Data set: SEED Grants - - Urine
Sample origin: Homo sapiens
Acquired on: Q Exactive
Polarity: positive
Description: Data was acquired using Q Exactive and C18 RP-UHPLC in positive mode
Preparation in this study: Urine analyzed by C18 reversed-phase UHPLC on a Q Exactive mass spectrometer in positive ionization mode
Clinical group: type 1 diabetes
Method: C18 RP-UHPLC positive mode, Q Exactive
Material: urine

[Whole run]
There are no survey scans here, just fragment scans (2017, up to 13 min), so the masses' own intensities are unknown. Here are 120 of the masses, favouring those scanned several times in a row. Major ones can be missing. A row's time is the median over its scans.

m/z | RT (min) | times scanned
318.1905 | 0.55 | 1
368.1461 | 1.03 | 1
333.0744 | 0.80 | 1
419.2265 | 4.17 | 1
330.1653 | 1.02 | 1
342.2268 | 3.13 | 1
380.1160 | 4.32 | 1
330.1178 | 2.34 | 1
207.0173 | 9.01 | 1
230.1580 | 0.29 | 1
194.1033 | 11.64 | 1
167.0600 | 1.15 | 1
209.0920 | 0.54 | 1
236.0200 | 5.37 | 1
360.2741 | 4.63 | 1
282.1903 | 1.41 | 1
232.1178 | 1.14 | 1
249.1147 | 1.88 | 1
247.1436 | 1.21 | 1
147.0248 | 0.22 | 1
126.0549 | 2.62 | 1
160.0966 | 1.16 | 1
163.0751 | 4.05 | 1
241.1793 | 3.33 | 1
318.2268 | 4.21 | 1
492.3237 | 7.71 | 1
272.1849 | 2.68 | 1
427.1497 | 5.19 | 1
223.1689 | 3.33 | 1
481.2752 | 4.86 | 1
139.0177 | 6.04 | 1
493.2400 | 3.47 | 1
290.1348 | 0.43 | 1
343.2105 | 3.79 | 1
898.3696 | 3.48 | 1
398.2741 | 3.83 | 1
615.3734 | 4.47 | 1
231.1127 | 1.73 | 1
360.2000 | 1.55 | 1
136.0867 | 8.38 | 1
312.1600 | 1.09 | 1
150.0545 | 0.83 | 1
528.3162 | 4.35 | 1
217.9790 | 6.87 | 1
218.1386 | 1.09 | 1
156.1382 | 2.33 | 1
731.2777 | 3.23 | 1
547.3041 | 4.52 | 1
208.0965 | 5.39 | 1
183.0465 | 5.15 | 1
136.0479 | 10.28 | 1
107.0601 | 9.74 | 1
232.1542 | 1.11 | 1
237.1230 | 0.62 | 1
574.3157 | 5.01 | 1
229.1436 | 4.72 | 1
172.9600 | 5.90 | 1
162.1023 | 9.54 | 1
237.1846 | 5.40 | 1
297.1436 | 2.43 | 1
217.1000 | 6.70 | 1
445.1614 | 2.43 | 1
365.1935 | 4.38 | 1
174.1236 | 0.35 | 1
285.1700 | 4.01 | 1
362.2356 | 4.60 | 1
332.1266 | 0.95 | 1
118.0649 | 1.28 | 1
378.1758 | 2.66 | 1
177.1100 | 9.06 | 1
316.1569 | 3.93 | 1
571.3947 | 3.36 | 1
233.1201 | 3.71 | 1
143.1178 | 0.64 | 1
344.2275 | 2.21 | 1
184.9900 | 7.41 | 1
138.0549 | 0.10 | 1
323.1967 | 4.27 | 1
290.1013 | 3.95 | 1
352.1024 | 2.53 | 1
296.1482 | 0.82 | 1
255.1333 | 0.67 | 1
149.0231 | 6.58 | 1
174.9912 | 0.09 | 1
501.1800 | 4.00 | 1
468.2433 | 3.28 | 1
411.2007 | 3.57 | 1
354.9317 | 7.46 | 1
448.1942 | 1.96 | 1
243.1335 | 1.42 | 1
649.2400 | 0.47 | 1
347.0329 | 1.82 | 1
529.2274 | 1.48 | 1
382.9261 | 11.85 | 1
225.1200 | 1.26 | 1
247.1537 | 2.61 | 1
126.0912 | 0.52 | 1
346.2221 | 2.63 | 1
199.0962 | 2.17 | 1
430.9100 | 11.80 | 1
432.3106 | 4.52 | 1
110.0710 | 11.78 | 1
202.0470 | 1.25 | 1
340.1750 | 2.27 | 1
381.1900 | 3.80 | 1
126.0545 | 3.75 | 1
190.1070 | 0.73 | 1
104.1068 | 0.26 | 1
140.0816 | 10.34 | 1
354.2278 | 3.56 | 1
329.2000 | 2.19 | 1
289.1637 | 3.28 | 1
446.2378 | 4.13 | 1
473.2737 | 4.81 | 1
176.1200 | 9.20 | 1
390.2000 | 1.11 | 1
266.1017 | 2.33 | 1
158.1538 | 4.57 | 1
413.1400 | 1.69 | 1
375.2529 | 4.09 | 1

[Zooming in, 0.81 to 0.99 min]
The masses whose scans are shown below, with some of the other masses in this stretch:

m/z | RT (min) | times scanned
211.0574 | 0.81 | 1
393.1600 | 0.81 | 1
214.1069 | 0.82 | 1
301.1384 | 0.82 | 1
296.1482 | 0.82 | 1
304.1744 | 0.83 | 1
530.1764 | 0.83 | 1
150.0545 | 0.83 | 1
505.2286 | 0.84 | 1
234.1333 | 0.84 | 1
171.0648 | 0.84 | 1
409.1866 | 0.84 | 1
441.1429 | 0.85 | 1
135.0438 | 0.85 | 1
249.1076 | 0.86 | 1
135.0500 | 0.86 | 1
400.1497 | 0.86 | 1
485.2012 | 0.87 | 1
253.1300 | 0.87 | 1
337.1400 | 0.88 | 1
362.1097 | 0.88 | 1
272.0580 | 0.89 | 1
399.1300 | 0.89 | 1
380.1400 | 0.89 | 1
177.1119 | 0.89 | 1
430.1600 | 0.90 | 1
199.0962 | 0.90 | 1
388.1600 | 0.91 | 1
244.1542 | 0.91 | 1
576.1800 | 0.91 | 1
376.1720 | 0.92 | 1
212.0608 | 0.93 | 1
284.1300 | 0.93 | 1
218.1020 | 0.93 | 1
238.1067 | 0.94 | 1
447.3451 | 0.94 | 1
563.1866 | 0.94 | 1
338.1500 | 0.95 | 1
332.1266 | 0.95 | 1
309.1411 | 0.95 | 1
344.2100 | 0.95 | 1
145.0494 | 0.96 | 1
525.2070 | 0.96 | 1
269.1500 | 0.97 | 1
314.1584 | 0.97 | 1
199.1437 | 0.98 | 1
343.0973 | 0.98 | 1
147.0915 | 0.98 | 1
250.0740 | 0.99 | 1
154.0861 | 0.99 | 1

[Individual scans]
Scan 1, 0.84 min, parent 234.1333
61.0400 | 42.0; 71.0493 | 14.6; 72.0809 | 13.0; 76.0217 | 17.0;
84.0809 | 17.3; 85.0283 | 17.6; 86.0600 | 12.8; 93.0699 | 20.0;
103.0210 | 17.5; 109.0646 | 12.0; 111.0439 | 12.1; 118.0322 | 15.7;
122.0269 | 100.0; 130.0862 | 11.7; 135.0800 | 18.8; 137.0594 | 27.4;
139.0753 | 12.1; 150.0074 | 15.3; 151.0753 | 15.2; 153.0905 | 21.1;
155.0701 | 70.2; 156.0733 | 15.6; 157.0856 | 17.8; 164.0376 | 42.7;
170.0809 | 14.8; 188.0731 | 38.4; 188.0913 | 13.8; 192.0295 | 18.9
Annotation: Ion C10H20NO5+, likely [M+NH4]+ of C10H16O5; structure open. A better scan would help confirm this. Confidence 0.89.
Peaks: 71.0493 = C4H7O+; 85.0283 = C4H5O2+; 93.0699 = C7H9+; 109.0646 = C7H9O+; 111.0439 = C6H7O2+; 135.0800 = C9H11O+; 137.0594 = C8H9O2+; 139.0753 = C8H11O2+; 151.0753 = C9H11O2+; 153.0905 = C9H13O2+; 155.0701 = C8H11O3+; 157.0856 = C8H13O3+ (C2H7NO2 lost); 170.0809 = C8H12NO3+; 188.0913 = C8H14NO4+ (C2H6O lost)

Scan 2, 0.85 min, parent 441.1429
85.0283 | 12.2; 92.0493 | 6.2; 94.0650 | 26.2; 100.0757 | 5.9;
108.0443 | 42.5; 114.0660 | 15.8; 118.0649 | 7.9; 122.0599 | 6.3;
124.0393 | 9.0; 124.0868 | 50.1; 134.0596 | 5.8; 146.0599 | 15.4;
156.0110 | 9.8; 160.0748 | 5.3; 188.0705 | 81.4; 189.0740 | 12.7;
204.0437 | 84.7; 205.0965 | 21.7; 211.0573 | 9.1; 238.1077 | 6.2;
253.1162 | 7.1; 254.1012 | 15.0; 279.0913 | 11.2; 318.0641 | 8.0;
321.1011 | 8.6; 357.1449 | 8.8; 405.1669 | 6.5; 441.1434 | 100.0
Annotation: Tentatively Cc1cc(C)nc(NS(=O)(=O)c2ccc(NC3OC(CO)C(O)C(O)C3O)cc2)n1 (C18H24N4O7S, [M+H]+). Confidence 0.66. Likely class: Benzene and substituted derivatives. A better scan would help confirm this.
Peaks: 85.0283 = C4H5O2+; 92.0493 = C6H6N+; 94.0650 = C6H8N+; 100.0757 = C5H10NO+; 108.0443 = C6H6NO+; 114.0660 = C4H8N3O+; 118.0649 = C8H8N+; 122.0599 = C7H8NO+; 124.0393 = C6H6NO2+; 124.0868 = C6H10N3+; 134.0596 = C8H8NO+; 146.0599 = C9H8NO+; 156.0110 = C6H6NO2S+; 160.0748 = C10H10NO+; 188.0705 = C11H10NO2+; 205.0965 = C11H13N2O2+; 211.0573 = C14H11S+; 238.1077 = C12H16NO4+; 254.1012 = C12H16NO5+; 279.0913 = C12H15N4O2S+; 318.0641 = C12H16NO7S+; 441.1434 = C18H25N4O7S+ (precursor)
Ranked candidates for C18H24N4O7S [M+H]+: Cc1cc(C)nc(NS(=O)(=O)c2ccc(NC3OC(CO)C(O)C(O)C3O)cc2)n1: 0.66; other: 0.34

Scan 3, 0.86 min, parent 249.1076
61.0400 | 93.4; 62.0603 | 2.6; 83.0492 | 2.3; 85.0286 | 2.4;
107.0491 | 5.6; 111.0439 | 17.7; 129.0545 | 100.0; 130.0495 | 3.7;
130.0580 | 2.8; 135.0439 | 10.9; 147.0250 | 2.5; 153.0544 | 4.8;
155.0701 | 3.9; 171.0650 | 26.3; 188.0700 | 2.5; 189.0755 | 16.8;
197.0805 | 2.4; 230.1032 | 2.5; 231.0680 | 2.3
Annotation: Ion C9H17N2O6+, likely [M+H]+ of C9H16N2O6; structure open. Confidence 0.76.
Peaks: 107.0491 = C7H7O+; 111.0439 = C6H7O2+; 129.0545 = C6H9O3+; 135.0439 = C8H7O2+; 153.0544 = C8H9O3+; 171.0650 = C8H11O4+ (CH6N2O2 lost); 189.0755 = C8H13O5+ (CH4N2O lost)

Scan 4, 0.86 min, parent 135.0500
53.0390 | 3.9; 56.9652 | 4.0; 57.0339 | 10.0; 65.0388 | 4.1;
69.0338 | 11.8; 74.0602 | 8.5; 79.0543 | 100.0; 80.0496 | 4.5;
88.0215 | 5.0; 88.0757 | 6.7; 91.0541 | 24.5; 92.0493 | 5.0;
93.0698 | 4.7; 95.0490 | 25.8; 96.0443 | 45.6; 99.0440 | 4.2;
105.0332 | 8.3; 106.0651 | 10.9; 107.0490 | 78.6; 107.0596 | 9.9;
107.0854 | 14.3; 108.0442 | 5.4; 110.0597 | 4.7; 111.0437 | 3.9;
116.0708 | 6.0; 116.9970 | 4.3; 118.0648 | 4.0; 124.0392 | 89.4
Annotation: Not annotated.

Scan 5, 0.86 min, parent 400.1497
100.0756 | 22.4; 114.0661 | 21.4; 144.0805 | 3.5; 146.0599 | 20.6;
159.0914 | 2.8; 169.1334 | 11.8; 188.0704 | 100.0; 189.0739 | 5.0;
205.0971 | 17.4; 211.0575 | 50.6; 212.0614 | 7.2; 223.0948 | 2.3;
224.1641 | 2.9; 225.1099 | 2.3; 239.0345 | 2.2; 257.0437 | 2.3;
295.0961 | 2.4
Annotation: Candidate ion formulas, none certain: C20H22N3O6+, score 0.74. Top candidate: [M+H]+ of C20H21N3O6. Under C20H22N3O6+: fragments: 205.0971 C11H13N2O2+, 188.0704 C11H10NO2+, 146.0599 C9H8NO+, 114.0661 C4H8N3O+, 100.0756 C5H10NO+.

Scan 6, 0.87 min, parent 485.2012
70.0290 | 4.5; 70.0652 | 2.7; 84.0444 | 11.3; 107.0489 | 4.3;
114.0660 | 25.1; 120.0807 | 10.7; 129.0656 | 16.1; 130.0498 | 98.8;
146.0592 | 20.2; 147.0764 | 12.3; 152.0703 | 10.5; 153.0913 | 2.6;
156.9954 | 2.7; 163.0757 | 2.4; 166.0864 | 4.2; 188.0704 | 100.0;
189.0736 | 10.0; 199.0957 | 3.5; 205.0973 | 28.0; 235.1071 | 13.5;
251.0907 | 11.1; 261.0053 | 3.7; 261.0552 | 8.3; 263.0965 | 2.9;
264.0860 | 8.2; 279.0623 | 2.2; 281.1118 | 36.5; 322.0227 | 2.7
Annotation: Ion C24H29N4O7+, likely [M+H]+ of C24H28N4O7; structure open. Confidence 0.74. Likely class: Carboxylic acids and derivatives.
Peaks: 70.0290 = C3H4NO+; 84.0444 = C4H6NO+; 107.0489 = C7H7O+; 114.0660 = C4H8N3O+; 120.0807 = C8H10N+; 129.0656 = C5H9N2O2+; 130.0498 = C5H8NO3+; 146.0592 = C9H8NO+; 147.0764 = C5H11N2O3+; 152.0703 = C8H10NO2+; 166.0864 = C9H12NO2+; 188.0704 = C11H10NO2+; 205.0973 = C11H13N2O2+; 235.1071 = C12H15N2O3+; 251.0907 = C13H15O5+; 261.0552 = C17H9O3+; 264.0860 = C13H14NO5+; 281.1118 = C13H17N2O5+

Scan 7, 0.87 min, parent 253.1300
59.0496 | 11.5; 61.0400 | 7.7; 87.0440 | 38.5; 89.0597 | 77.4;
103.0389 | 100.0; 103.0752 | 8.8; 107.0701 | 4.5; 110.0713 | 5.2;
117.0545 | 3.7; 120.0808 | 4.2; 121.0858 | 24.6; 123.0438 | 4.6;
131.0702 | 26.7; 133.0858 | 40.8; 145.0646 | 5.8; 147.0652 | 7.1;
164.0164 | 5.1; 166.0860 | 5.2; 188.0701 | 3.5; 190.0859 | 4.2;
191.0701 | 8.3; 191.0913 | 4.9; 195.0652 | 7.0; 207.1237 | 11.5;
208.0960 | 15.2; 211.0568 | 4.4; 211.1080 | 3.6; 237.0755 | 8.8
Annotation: Losses from the precursor: CH2O2 to 207.1237. By mass alone: 133.0858 C6H13O3+, 131.0702 C6H11O3+, 121.0858 C5H13O3+, 103.0389 C4H7O3+, 89.0597 C4H9O2+, 87.0440 C4H7O2+, 59.0496 C3H7O+. Candidate ion formulas, none certain: C11H17N4O3+, score 0.31.

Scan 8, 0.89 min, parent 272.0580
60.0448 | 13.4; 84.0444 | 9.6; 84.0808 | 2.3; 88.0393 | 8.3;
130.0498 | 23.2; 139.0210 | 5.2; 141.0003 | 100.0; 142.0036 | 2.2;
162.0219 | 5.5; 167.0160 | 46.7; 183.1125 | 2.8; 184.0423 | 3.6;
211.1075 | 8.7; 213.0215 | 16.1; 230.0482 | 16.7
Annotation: Tentative composition C11H14NO5S+. Another ion of the same compound would help confirm this. Confidence 0.57.
Peaks: 60.0448 = C2H6NO+; 84.0444 = C4H6NO+; 88.0393 = C3H6NO2+; 130.0498 = C5H8NO3+; 139.0210 = C7H7OS+; 141.0003 = C6H5O2S+; 162.0219 = C5H8NO3S+; 167.0160 = C8H7O2S+; 213.0215 = C9H9O4S+ (C2H5NO lost); 230.0482 = C9H12NO4S+ (C2H2O lost)

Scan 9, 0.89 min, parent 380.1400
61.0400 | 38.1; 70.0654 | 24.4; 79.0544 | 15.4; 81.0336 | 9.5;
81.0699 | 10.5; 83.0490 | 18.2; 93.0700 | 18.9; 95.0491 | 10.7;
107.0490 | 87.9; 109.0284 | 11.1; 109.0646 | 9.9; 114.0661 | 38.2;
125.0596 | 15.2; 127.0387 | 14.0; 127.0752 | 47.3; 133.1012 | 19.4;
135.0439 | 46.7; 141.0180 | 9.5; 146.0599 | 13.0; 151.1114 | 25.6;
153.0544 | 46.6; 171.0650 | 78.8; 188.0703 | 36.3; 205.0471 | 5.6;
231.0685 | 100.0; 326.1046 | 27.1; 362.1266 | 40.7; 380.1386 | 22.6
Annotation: Candidate ion formulas, none certain: C18H20F2N3O4+, score 0.67. Top candidate: [M+H]+ of C18H19F2N3O4. Under C18H20F2N3O4+: peaks explained: 188.0703 C11H10NO2+, 171.0650 C8H11O4+, 153.0544 C8H9O3+, 151.1114 C10H15O+, 146.0599 C9H8NO+, 141.0180 C6H5O4+, 135.0439 C8H7O2+, 133.1012 C10H13+, 127.0752 C7H11O2+, 127.0387 C6H7O3+, 125.0596 C7H9O2+, 114.0661 C4H8N3O+, 109.0646 C7H9O+, 109.0284 C6H5O2+, 107.0490 C7H7O+, 95.0491 C6H7O+, 83.0490 C5H7O+, 81.0699 C6H9+, 81.0336 C5H5O+, 70.0654 C4H8N+.

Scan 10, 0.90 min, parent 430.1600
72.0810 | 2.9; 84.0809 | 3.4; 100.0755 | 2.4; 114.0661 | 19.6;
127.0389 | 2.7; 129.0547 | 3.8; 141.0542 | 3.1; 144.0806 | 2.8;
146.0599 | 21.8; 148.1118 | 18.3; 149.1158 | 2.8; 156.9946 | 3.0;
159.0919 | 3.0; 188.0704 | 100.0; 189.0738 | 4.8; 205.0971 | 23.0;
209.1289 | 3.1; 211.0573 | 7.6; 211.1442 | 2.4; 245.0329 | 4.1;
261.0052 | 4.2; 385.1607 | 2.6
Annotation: By mass alone: 148.1118 C10H14N+, 114.0661 C4H8N3O+.

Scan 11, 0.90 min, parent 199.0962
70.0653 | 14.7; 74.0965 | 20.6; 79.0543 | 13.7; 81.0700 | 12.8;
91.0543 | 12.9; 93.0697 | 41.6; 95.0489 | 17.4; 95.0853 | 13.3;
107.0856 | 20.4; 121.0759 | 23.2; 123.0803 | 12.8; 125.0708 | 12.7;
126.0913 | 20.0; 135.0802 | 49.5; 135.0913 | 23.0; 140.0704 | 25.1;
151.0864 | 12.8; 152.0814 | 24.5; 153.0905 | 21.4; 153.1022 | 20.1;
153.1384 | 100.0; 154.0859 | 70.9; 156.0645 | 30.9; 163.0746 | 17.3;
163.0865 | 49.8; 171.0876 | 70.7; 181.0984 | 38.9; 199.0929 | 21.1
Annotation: Losses from the precursor: 2 H2O to 163.0746, CH2O2 to 153.0905, CH2O2 + H2O to 135.0802. By mass alone: 153.1022 C8H13N2O+, 152.0814 C7H10N3O+, 135.0913 C8H11N2+, 126.0913 C7H12NO+, 125.0708 C6H9N2O+, 123.0803 C8H11O+, 121.0759 C7H9N2+, 107.0856 C8H11+, 95.0853 C7H11+, 93.0697 C7H9+, 91.0543 C7H7+, 81.0700 C6H9+, 79.0543 C6H7+, 70.0653 C4H8N+.

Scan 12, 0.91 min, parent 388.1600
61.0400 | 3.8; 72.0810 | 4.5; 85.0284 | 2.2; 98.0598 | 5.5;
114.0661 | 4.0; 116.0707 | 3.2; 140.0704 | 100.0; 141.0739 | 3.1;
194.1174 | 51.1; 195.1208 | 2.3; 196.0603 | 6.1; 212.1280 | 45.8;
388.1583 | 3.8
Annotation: Losses from the precursor: C6H8O6 to 212.1280. By mass alone: 140.0704 C7H10NO2+. Candidate ion formulas, none certain: C14H28N3NaO6P+, score 0.10.

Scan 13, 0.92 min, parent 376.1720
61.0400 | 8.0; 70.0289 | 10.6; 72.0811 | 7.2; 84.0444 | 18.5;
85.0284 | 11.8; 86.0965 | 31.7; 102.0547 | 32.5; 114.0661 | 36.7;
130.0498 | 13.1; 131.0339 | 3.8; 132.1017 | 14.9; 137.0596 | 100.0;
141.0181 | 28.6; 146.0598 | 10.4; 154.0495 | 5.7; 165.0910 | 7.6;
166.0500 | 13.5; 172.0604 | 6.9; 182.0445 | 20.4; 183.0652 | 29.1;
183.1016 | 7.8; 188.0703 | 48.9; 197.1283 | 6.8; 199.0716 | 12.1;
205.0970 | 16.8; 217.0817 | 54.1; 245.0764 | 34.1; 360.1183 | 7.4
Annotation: [M+H]+ of C15H25N3O8; a weak lead is Leu-Asp-Glu, CC(C)CC(N)C(=O)NC(CC(=O)O)C(=O)NC(CCC(=O)O)C(=O)O or something close to it. Confidence 0.51. Likely class: Polypeptides.
Peaks: 70.0289 = C3H4NO+; 72.0811 = C4H10N+; 84.0444 = C4H6NO+; 85.0284 = C4H5O2+; 86.0965 = C5H12N+; 102.0547 = C4H8NO2+; 114.0661 = C4H8N3O+; 130.0498 = C5H8NO3+; 132.1017 = C6H14NO2+; 137.0596 = C8H9O2+; 141.0181 = C6H5O4+; 146.0598 = C9H8NO+; 154.0495 = C7H8NO3+; 165.0910 = C10H13O2+; 166.0500 = C8H8NO3+; 172.0604 = C7H10NO4+; 182.0445 = C8H8NO4+; 183.0652 = C9H11O4+; 183.1016 = C10H15O3+; 188.0703 = C11H10NO2+; 197.1283 = C10H17N2O2+; 199.0716 = C8H11N2O4+; 205.0970 = C11H13N2O2+; 217.0817 = C8H13N2O5+; 245.0764 = C9H13N2O6+

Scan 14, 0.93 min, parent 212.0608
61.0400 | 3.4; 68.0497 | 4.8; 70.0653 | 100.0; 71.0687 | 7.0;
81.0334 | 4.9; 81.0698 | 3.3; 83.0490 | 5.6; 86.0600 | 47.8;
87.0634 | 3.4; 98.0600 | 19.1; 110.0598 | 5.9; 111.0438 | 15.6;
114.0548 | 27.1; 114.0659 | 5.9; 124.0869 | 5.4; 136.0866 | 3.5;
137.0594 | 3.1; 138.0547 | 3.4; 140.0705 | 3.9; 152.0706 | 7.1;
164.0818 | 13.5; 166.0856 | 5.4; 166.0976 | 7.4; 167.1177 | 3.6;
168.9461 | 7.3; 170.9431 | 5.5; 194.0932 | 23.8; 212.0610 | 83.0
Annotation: By mass alone: 152.0706 C8H10NO2+, 124.0869 C6H10N3+, 70.0653 C4H8N+. Candidate ion formulas, none certain: C7H10N5OS+, score 0.10.

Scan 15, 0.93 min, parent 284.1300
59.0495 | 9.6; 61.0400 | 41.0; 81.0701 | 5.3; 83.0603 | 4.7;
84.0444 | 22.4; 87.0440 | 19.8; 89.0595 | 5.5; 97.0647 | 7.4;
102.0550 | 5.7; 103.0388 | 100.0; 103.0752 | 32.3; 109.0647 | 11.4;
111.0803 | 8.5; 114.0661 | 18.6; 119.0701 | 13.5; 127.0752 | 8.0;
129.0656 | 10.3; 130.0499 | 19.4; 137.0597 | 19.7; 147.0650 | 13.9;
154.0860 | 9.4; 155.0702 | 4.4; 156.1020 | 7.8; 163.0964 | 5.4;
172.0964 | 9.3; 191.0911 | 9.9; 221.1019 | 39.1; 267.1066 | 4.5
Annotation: By mass alone: 156.1020 C8H14NO2+, 130.0499 C5H8NO3+, 127.0752 C7H11O2+, 119.0701 C5H11O3+, 111.0803 C7H11O+, 109.0647 C7H9O+, 103.0388 C4H7O3+, 102.0550 C4H8NO2+, 97.0647 C6H9O+, 89.0595 C4H9O2+, 87.0440 C4H7O2+, 84.0444 C4H6NO+, 81.0701 C6H9+, 59.0495 C3H7O+.

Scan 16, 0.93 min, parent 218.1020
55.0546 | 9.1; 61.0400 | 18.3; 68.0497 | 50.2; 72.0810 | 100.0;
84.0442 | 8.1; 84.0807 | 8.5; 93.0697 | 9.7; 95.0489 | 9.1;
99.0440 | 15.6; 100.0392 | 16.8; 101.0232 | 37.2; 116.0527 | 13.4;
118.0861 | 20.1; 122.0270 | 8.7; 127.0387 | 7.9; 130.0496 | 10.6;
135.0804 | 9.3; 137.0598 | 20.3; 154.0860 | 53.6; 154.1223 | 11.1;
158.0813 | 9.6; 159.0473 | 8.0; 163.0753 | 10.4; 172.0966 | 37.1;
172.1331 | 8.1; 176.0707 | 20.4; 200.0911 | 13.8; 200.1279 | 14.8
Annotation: Tentatively 2-(3-carboxypropanoylamino)-3-methylbutanoic acid, CC(C)C(NC(=O)CCC(=O)O)C(=O)O (C9H15NO5, [M+H]+). Confidence 0.67. Likely class: Carboxylic acids and derivatives.
Peaks: 55.0546 = C4H7+; 68.0497 = C4H6N+; 72.0810 = C4H10N+; 84.0442 = C4H6NO+; 84.0807 = C5H10N+; 93.0697 = C7H9+; 95.0489 = C6H7O+; 99.0440 = C5H7O2+; 100.0392 = C4H6NO2+; 101.0232 = C4H5O3+; 118.0861 = C5H12NO2+; 127.0387 = C6H7O3+ (C3H9NO2 lost); 130.0496 = C5H8NO3+ (C4H8O2 lost); 137.0598 = C8H9O2+; 154.0860 = C8H12NO2+ (CH2O2 + H2O lost); 158.0813 = C7H12NO3+ (C2H4O2 lost); 172.0966 = C8H14NO3+ (CH2O2 lost); 200.0911 = C9H14NO4+ (H2O lost)
Ranked candidates for C9H15NO5 [M+H]+: 2-(3-carboxypropanoylamino)-3-methylbutanoic acid, CC(C)C(NC(=O)CCC(=O)O)C(=O)O: 0.67; N-(3-carboxypropanoyl)-norvaline, CCCC(NC(=O)CCC(=O)O)C(=O)O: 0.04; other: 0.29

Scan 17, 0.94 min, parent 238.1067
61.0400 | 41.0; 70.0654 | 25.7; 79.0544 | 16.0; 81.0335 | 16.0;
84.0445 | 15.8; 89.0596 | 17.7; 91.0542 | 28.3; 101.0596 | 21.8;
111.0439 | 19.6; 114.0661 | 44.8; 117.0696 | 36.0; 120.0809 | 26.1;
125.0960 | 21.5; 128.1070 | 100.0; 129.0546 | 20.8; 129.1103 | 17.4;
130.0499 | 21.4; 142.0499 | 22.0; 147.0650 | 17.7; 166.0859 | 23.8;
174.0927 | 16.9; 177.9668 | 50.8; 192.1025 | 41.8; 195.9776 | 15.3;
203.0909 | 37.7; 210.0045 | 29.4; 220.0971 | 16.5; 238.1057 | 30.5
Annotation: Ion C12H16NO4+, likely [M+H]+ of C12H15NO4; structure open. Confidence 0.87.
Peaks: 70.0654 = C4H8N+; 79.0544 = C6H7+; 81.0335 = C5H5O+; 84.0445 = C4H6NO+; 89.0596 = C4H9O2+; 91.0542 = C7H7+; 101.0596 = C5H9O2+; 111.0439 = C6H7O2+; 117.0696 = C9H9+; 120.0809 = C8H10N+; 125.0960 = C8H13O+; 129.0546 = C6H9O3+; 130.0499 = C5H8NO3+; 142.0499 = C6H8NO3+ (C6H8O lost); 147.0650 = C6H11O4+ (C6H5N lost); 166.0859 = C9H12NO2+ (C3H4O2 lost); 192.1025 = C11H14NO2+ (CH2O2 lost); 220.0971 = C12H14NO3+ (H2O lost); 238.1057 = C12H16NO4+ (precursor)

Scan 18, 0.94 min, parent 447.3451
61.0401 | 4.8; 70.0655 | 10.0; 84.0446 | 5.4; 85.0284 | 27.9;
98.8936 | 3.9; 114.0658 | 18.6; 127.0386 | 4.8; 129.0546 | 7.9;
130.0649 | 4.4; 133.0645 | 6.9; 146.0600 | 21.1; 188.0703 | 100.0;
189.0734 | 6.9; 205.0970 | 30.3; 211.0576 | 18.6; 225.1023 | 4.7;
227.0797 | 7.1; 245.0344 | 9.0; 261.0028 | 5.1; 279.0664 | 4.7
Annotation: By mass alone: 129.0546 C6H9O3+, 114.0658 C4H8N3O+, 85.0284 C4H5O2+, 84.0446 C4H6NO+, 70.0655 C4H8N+.

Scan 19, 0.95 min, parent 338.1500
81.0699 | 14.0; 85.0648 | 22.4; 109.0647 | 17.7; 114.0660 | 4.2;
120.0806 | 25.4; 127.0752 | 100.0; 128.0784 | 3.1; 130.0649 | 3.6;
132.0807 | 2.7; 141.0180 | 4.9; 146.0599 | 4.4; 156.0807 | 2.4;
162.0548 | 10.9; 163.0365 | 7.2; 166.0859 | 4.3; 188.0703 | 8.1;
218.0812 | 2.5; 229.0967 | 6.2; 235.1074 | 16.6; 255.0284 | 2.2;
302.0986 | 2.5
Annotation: Candidate ion formulas, none certain: C16H21FN3O4+, score 0.78; C19H20N3O3+, score 0.21. Top candidate: [M+H]+ of C16H20FN3O4. Under C16H21FN3O4+: peaks explained: 235.1074 C12H15N2O3+, 229.0967 C13H13N2O2+, 188.0703 C11H10NO2+, 166.0859 C9H12NO2+, 162.0548 C9H8NO2+, 146.0599 C9H8NO+, 141.0180 C6H5O4+, 127.0752 C7H11O2+, 120.0806 C8H10N+, 114.0660 C4H8N3O+, 109.0647 C7H9O+, 85.0648 C5H9O+, 81.0699 C6H9+.

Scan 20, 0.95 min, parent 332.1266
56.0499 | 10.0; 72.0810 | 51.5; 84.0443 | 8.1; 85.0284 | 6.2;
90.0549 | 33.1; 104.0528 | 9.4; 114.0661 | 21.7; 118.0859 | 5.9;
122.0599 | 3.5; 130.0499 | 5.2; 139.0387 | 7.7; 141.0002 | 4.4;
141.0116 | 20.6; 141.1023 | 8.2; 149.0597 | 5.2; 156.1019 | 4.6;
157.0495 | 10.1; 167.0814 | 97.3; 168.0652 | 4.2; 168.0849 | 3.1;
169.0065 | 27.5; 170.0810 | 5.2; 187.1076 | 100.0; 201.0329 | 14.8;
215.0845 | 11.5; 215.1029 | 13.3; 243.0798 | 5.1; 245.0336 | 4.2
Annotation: Tentative composition C13H22N3O5S+. Confidence 0.77.
Peaks: 56.0499 = C3H6N+; 72.0810 = C4H10N+; 84.0443 = C4H6NO+; 85.0284 = C4H5O2+; 90.0549 = C3H8NO2+; 104.0528 = C4H10NS+; 114.0661 = C4H8N3O+; 118.0859 = C5H12NO2+; 130.0499 = C5H8NO3+; 139.0387 = C7H7O3+; 141.0002 = C6H5O2S+; 141.0116 = C5H5N2OS+; 141.1023 = C7H13N2O+; 149.0597 = C9H9O2+; 156.1019 = C8H14NO2+; 157.0495 = C7H9O4+; 167.0814 = C8H11N2O2+; 168.0652 = C8H10NO3+; 169.0065 = C6H5N2O2S+; 170.0810 = C8H12NO3+; 187.1076 = C8H15N2O3+; 201.0329 = C7H9N2O3S+; 215.0845 = C9H15N2O2S+; 215.1029 = C9H15N2O4+; 243.0798 = C10H15N2O3S+ (C3H7NO2 lost)

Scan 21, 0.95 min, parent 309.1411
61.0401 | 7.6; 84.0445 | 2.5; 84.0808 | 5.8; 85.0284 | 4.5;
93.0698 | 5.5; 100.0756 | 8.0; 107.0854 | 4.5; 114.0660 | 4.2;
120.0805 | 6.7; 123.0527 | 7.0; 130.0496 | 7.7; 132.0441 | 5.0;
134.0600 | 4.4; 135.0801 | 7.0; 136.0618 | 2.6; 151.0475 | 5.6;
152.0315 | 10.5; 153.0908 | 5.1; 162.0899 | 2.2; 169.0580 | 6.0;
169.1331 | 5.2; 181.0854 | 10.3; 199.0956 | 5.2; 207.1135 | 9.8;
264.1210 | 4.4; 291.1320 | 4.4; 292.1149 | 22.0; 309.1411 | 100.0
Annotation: Ion C13H22N2NaO5+, likely [M+Na]+ of C13H22N2O5; structure open. Confidence 0.76.
Peaks: 84.0445 = C4H6NO+; 84.0808 = C5H10N+; 85.0284 = C4H5O2+; 93.0698 = C7H9+; 100.0756 = C5H10NO+; 107.0854 = C8H11+; 120.0805 = C8H10N+; 123.0527 = C4H8N2NaO+; 130.0496 = C5H8NO3+; 132.0441 = C8H6NO+; 134.0600 = C8H8NO+; 135.0801 = C9H11O+; 151.0475 = C5H8N2NaO2+; 152.0315 = C5H7NNaO3+; 153.0908 = C9H13O2+; 169.0580 = C5H10N2NaO3+; 169.1331 = C9H17N2O+; 181.0854 = C10H13O3+; 199.0956 = C10H15O4+; 207.1135 = C11H15N2O2+; 264.1210 = C12H19NNaO4+ (CH3NO lost); 291.1320 = C13H20N2NaO4+ (H2O lost); 292.1149 = C13H19NNaO5+ (NH3 lost); 309.1411 = C13H22N2NaO5+ (precursor)

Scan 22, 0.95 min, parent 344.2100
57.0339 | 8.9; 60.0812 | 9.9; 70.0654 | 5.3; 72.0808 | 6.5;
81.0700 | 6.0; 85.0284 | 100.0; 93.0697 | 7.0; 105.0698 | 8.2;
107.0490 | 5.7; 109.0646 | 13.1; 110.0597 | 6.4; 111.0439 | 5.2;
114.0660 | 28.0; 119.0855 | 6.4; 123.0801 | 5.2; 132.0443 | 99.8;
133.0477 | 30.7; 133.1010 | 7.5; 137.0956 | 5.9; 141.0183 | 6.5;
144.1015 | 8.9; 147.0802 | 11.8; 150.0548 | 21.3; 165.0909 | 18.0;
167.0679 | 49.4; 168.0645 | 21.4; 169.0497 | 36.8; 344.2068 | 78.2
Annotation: By mass alone: 133.1010 C10H13+, 119.0855 C9H11+, 114.0660 C4H8N3O+, 107.0490 C7H7O+, 105.0698 C8H9+, 93.0697 C7H9+, 85.0284 C4H5O2+, 81.0700 C6H9+, 72.0808 C4H10N+, 70.0654 C4H8N+, 60.0812 C3H10N+, 57.0339 C3H5O+.

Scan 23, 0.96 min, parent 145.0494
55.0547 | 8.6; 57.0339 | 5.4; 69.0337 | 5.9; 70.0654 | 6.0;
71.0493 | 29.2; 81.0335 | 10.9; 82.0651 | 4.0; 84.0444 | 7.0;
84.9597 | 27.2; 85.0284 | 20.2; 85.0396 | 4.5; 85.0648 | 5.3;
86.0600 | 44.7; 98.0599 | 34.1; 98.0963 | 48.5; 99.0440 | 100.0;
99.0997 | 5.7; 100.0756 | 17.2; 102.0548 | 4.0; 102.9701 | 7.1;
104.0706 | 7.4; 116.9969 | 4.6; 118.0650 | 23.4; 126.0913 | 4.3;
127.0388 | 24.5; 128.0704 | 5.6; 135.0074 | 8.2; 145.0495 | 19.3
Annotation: Ion formula C6H9O4+; adduct and structure open.

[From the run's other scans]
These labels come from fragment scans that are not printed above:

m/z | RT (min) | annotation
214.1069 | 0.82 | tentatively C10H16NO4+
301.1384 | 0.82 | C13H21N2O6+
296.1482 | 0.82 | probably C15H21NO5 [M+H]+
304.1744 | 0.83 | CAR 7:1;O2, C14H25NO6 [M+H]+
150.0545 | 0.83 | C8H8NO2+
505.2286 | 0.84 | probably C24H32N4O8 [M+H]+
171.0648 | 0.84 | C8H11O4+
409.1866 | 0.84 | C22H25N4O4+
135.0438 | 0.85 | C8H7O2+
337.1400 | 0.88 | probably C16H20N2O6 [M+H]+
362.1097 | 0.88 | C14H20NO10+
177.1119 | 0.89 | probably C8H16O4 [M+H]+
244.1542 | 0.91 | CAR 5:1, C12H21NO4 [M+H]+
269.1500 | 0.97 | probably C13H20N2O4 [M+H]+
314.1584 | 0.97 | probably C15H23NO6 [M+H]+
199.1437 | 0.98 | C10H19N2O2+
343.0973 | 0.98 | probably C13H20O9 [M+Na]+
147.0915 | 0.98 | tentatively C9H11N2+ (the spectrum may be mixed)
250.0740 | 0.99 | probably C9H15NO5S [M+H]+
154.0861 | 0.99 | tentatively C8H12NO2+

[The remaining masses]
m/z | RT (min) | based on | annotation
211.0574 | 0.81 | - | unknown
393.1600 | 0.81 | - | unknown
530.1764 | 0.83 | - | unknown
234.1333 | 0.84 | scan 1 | probably C10H16O5 [M+NH4]+
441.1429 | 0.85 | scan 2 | tentatively Cc1cc(C)nc(NS(=O)(=O)c2ccc(NC3OC(CO)C(O)C(O)C3O)cc2)n1, C18H24N4O7S [M+H]+
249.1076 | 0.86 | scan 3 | probably C9H16N2O6 [M+H]+
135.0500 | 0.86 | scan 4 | unknown
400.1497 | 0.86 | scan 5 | unknown
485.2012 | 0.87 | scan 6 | probably C24H28N4O7 [M+H]+
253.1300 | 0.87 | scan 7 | unknown
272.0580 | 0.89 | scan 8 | tentatively C11H14NO5S+
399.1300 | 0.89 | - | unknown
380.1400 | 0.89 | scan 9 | unknown
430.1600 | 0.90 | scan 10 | unknown
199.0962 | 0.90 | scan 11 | unknown
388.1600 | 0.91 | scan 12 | unknown
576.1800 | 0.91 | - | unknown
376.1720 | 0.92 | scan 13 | tentatively Leu-Asp-Glu or an isomer, C15H25N3O8 [M+H]+
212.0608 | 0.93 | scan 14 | unknown
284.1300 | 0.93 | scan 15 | unknown
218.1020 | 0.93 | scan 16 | tentatively 2-(3-carboxypropanoylamino)-3-methylbutanoic acid, C9H15NO5 [M+H]+
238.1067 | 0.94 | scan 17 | probably C12H15NO4 [M+H]+
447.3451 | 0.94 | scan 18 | unknown
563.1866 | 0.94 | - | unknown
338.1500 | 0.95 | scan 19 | unknown
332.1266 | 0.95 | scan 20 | tentatively C13H22N3O5S+
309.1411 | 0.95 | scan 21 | probably C13H22N2O5 [M+Na]+
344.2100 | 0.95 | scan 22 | unknown
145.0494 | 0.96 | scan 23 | probably C6H9O4+
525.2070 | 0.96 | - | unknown